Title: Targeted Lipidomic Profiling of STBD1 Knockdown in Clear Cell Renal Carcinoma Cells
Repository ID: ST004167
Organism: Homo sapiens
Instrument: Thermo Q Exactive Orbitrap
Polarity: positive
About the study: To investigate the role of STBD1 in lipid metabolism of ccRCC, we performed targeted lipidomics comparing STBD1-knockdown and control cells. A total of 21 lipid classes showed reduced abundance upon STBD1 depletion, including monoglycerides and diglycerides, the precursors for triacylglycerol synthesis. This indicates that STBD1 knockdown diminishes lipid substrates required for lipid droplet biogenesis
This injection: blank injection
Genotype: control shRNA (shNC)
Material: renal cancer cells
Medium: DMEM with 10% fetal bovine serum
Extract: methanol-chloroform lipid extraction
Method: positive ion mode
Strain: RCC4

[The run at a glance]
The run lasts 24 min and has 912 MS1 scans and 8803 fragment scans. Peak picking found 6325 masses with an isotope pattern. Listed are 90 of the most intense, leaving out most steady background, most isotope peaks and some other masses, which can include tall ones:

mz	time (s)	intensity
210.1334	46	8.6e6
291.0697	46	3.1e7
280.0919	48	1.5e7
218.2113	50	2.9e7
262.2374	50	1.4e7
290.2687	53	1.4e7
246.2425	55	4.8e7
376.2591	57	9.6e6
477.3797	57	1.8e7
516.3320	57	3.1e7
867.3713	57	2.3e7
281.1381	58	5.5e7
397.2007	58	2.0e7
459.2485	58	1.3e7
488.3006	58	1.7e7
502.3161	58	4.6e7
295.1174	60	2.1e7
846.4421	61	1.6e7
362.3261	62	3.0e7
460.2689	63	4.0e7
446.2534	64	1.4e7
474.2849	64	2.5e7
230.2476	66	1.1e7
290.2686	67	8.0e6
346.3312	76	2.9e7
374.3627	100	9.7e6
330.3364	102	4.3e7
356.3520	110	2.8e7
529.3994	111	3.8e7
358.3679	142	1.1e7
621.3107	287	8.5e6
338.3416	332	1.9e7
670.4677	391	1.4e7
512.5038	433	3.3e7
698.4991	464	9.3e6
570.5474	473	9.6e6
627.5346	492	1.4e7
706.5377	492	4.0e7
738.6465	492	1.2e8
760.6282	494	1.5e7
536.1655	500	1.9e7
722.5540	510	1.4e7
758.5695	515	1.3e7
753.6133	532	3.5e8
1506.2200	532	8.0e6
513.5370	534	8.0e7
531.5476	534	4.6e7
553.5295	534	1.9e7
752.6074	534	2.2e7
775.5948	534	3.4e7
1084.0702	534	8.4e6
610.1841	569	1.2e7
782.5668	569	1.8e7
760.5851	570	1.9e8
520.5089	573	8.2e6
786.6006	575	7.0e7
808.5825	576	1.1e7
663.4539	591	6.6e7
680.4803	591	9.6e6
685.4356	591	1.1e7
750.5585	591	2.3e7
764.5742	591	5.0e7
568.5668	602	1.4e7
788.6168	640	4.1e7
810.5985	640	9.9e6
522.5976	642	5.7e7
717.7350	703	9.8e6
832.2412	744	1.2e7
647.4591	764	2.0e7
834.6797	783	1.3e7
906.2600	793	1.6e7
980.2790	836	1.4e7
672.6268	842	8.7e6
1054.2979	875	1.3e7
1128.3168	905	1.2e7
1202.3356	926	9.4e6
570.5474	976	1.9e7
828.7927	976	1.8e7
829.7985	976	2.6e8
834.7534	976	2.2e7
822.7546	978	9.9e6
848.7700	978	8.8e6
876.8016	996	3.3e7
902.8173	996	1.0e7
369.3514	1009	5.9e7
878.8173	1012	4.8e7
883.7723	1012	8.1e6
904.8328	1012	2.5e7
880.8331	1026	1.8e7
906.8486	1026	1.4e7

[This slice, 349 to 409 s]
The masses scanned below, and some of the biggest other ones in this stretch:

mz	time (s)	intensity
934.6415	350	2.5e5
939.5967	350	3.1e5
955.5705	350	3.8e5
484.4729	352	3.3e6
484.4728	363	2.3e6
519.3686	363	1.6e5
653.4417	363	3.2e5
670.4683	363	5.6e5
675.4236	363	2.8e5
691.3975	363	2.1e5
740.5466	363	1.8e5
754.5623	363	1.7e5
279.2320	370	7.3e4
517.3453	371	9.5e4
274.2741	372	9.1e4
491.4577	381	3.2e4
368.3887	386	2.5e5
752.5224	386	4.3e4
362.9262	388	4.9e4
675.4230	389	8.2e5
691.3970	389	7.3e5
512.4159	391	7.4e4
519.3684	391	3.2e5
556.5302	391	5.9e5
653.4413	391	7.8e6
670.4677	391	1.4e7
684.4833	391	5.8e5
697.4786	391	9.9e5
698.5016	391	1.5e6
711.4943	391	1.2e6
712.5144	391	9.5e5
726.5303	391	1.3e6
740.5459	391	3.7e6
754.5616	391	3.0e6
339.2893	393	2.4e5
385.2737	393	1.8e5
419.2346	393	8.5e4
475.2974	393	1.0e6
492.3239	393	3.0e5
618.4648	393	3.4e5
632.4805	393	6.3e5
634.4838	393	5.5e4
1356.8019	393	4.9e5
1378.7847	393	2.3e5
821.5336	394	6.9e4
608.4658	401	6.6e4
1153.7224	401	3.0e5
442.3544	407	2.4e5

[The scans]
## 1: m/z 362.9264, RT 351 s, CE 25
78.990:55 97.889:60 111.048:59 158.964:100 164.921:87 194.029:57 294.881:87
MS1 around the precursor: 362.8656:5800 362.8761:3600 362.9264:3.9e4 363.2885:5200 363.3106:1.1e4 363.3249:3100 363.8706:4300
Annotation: Likely salt cluster ion.

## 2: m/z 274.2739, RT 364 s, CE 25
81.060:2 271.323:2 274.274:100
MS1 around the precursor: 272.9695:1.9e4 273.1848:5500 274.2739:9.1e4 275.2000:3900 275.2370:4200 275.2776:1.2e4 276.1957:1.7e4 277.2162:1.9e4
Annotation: Tentative composition C16H36NO2+. A better scan would help confirm this.

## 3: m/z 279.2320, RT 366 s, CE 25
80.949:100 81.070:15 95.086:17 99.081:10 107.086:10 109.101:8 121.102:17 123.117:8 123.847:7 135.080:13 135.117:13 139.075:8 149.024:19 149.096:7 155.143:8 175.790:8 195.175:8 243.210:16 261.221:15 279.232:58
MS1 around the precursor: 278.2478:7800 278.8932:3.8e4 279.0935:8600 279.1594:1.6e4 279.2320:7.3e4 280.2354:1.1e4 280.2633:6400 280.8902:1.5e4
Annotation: Ion formula C18H31O2+; adduct and structure open. The spectrum may be mixed.

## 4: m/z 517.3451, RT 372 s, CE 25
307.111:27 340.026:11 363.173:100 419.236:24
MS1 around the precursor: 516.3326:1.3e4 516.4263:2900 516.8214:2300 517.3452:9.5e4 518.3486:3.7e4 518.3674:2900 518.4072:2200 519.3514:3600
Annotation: Tentative composition C31H50O4P+.
Peak assignments: 307.111 C16H20O4P+ | 363.173 C20H28O4P+ | 419.236 C24H36O4P+ (loss of C7H14)
Possible structures for C31H49O4P [M+H]+ (probability): CC(C)OP(=O)(Oc1ccc(C(C)(C)C)cc1C(C)(C)C)Oc1ccc(C(C)(C)C)cc1C(C)(C)C (in silico): 0.12 | none of these: 0.88

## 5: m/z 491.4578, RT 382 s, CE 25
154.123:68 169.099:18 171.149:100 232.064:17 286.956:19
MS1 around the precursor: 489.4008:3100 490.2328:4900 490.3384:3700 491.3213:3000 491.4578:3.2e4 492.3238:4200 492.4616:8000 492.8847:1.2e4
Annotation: Candidate ion formulas, none certain: C31H59N2O2+, score 0.41. Low-mass fragments fit 154.123 C9H16NO+.

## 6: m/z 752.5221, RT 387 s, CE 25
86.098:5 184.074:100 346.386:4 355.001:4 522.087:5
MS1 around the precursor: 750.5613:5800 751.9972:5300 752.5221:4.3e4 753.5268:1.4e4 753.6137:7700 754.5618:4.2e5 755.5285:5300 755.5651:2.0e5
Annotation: phosphatidylcholine; PC 34:5; C42H74NO8P; [M+H]+. Only the total of carbons and double bonds is known.
Peak assignments: 86.098 C5H12N+ | 184.074 C5H15NO4P+

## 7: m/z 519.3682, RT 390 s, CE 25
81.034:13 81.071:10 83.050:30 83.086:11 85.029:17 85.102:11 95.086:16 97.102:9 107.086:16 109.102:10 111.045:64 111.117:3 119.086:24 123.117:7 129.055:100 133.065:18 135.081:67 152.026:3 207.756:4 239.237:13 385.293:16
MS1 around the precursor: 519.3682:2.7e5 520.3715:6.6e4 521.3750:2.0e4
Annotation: Tentative composition C31H51O6+.
Peak assignments: 81.034 C5H5O+ | 81.071 C6H9+ | 83.050 C5H7O+ | 83.086 C6H11+ | 85.029 C4H5O2+ | 85.102 C6H13+ | 95.086 C7H11+ | 97.102 C7H13+ | 107.086 C8H11+ | 109.102 C8H13+ | 111.045 C6H7O2+ | 119.086 C9H11+ | 123.117 C9H15+ | 129.055 C6H9O3+ | 133.065 C9H9O+ | 135.081 C9H11O+

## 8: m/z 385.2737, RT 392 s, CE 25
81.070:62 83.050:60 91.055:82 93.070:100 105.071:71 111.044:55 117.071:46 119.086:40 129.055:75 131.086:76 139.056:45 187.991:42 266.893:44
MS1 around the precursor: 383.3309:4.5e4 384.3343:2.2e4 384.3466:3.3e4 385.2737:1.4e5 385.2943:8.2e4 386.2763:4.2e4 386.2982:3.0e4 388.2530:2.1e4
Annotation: Tentative composition C25H37O3+. Possibly formed in the source.
Peak assignments: 81.070 C6H9+ | 83.050 C5H7O+ | 91.055 C7H7+ | 93.070 C7H9+ | 105.071 C8H9+ | 111.044 C6H7O2+ | 117.071 C9H9+ | 119.086 C9H11+ | 129.055 C6H9O3+ | 131.086 C10H11+

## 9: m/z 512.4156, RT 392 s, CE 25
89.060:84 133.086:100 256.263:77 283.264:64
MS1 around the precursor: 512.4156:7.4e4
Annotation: Tentatively Dodecylheptaglycol, CCCCCCCCCCCCOCCOCCOCCOCCOCCOCCOCCO or a related isomer (C26H54O8, [M+NH4]+). Likely class: Organooxygen compounds.
Peak assignments: 89.060 C4H9O2+ | 133.086 C6H13O3+
Possible structures for C26H54O8 [M+NH4]+ (probability): Dodecylheptaglycol, CCCCCCCCCCCCOCCOCCOCCOCCOCCOCCOCCO: 0.43 | none of these: 0.57

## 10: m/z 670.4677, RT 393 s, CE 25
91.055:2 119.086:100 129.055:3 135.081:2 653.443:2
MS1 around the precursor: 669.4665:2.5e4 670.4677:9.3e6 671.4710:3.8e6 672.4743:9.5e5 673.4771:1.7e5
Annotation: Tentative composition C40H64NO7+.
Peak assignments: 119.086 C9H11+

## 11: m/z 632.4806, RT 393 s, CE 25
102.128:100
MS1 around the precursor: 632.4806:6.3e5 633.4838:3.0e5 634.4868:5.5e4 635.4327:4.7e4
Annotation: Candidate ion formulas, none certain: C38H67NO4P+, score 0.23. Low-mass fragments fit 102.128 C6H16N+.

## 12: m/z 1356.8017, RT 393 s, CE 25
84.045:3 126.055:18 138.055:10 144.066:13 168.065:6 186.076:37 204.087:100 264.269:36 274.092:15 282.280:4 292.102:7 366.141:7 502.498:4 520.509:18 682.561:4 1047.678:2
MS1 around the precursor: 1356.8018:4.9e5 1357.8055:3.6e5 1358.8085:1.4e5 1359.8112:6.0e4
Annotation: Ion formula C65H118N3O26+; adduct and structure open. Likely class: Sphingolipids.
Peak assignments: 126.055 C6H8NO2+ | 138.055 C7H8NO2+ | 144.066 C6H10NO3+ | 186.076 C8H12NO4+ | 204.087 C8H14NO5+ | 366.141 C14H24NO10+

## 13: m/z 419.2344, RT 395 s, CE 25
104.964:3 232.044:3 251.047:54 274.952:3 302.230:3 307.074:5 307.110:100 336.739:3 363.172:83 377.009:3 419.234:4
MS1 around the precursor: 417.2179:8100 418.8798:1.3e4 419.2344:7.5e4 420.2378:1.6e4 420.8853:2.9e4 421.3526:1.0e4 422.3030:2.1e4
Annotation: Ion formula C24H36O4P+; adduct and structure open.

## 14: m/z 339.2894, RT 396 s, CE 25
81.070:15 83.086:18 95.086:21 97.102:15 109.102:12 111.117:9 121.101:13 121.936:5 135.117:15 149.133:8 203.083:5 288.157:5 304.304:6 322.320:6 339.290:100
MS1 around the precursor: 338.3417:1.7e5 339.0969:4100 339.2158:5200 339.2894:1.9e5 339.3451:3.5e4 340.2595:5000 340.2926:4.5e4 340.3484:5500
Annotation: Ion formula C21H39O3+; adduct and structure open. Likely class: Glycerolipids. Possibly formed in the source.
Peak assignments: 81.070 C6H9+ | 83.086 C6H11+ | 95.086 C7H11+ | 97.102 C7H13+ | 109.102 C8H13+ | 111.117 C8H15+ | 121.101 C9H13+ | 135.117 C10H15+ | 149.133 C11H17+ | 339.290 precursor

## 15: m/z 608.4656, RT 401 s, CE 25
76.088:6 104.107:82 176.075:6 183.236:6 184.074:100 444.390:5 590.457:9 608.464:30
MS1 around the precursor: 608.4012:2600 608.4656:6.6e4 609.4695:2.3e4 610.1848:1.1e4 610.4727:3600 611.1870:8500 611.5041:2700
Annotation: lysophosphatidylcholine; LPC 24:0; C32H66NO7P; [M+H]+. The spectrum gives chain length, not branching or attachment site.
Peak assignments: 104.107 C5H14NO+ | 184.074 C5H15NO4P+ | 590.457 C32H65NO6P+ (loss of H2O) | 608.464 precursor

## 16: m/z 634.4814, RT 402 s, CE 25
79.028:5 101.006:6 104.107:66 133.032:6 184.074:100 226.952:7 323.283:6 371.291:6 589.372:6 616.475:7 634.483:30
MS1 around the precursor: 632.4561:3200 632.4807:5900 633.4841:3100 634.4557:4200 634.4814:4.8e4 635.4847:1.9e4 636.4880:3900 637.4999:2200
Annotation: C34H69NO7P+; most likely C34H68NO7P as [M+H]+. No structure assigned. Likely class: Glycerophospholipids.
Peak assignments: 104.107 C5H14NO+ | 184.074 C5H15NO4P+ | 616.475 C34H67NO6P+ (loss of H2O) | 634.483 precursor

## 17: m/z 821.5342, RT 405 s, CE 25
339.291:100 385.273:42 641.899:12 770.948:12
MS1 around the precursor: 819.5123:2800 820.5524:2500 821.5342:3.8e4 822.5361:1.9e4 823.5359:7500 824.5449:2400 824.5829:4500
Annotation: C46H78O10P+; most likely C46H77O10P as [M+H]+. No structure assigned. Likely class: Glycerophospholipids.
Peak assignments: 339.291 C21H39O3+ | 385.273 C18H42O6P+

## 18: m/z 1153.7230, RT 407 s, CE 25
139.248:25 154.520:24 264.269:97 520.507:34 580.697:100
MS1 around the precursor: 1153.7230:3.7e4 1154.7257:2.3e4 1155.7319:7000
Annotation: Ion formula C57H105N2O21+; adduct and structure open. A better scan would help confirm this. Some main peaks are unassigned, so the spectrum may be mixed.

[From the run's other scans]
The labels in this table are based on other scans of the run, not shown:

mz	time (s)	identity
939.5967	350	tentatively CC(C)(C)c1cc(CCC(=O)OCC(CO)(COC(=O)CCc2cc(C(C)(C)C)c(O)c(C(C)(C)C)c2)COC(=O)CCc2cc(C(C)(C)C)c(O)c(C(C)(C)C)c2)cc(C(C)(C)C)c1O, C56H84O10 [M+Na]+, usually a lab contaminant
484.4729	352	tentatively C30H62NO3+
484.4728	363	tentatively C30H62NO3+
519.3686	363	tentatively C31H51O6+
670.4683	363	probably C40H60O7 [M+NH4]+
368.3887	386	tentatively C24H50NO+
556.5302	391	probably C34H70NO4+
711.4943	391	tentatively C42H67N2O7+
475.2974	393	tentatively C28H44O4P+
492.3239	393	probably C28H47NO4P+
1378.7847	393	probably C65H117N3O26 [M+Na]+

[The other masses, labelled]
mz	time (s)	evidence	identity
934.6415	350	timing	probably [M+NH4]+ of the molecule that gives 939.5967 (C56H84O10), usually a lab contaminant
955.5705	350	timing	probably [M+K]+ of the molecule that gives 939.5967 (C56H84O10), usually a lab contaminant
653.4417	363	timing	probably [M+H]+ of the molecule that gives 670.4683 (C40H60O7)
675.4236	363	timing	probably [M+Na]+ of the molecule that gives 670.4683 (C40H60O7)
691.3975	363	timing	probably [M+K]+ of the molecule that gives 670.4683 (C40H60O7)
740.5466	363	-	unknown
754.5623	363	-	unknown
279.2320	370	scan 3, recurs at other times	probably C18H31O2+ (the spectrum may be mixed) (perhaps background, or a peak's tail)
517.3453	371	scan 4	tentatively C31H50O4P+
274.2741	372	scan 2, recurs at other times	tentatively C16H36NO2+ (perhaps background, or a peak's tail)
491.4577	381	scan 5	unknown
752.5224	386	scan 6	PC 34:5, C42H74NO8P [M+H]+
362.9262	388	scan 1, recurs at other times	probably a salt cluster ion (perhaps background, or a peak's tail)
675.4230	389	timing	probably [M+Na]+ of the molecule that gives 670.4677 (tentatively C40H60O7)
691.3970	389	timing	probably [M+K]+ of the molecule that gives 670.4677 (tentatively C40H60O7)
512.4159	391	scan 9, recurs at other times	tentatively Dodecylheptaglycol or an isomer, C26H54O8 [M+NH4]+, usually a lab contaminant (perhaps background, or a peak's tail)
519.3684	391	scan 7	tentatively C31H51O6+
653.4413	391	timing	probably [M+H]+ of the molecule that gives 670.4677 (tentatively C40H60O7)
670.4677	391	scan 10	tentatively C40H64NO7+, which with 653.4413, 675.4230 and 691.3970 fits [M+NH4]+ of C40H60O7
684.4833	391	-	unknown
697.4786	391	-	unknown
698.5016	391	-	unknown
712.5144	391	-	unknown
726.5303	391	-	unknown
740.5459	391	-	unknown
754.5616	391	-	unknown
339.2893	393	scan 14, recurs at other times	C21H39O3+ (perhaps background, or a peak's tail)
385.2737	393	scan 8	tentatively C25H37O3+
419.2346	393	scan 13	probably C24H36O4P+
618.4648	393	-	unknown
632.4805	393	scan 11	unknown
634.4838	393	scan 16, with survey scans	probably an isotope peak of 632.4805, and not the ion that its scan alone suggests
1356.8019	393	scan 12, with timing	probably [M+H]+ of the molecule that gives 1378.7847 (C65H117N3O26)
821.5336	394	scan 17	probably C46H77O10P [M+H]+
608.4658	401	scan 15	LPC 24:0, C32H66NO7P [M+H]+
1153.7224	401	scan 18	probably C57H105N2O21+ (the spectrum may be mixed)
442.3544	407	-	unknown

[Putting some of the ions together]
- At 350 s, 3 masses probably come from one molecule, tentatively CC(C)(C)c1cc(CCC(=O)OCC(CO)(COC(=O)CCc2cc(C(C)(C)C)c(O)c(C(C)(C)C)c2)COC(=O)CCc2cc(C(C)(C)C)c(O)c(C(C)(C)C)c2)cc(C(C)(C)C)c1O (C56H84O10), usually a lab contaminant: 939.5967 [M+Na]+, 934.6415 [M+NH4]+ and 955.5705 [M+K]+.
- At 363 s, 4 masses probably come from one molecule, C40H60O7: 670.4683 [M+NH4]+, 653.4417 [M+H]+, 675.4236 [M+Na]+ and 691.3975 [M+K]+.
- At 391 s, 4 masses probably come from one molecule, C40H60O7: 670.4677 [M+NH4]+, 653.4413 [M+H]+, 675.4230 [M+Na]+ and 691.3970 [M+K]+.
- At 393 s, 2 masses probably come from one molecule, C65H117N3O26: 1378.7847 [M+Na]+ and 1356.8019 [M+H]+.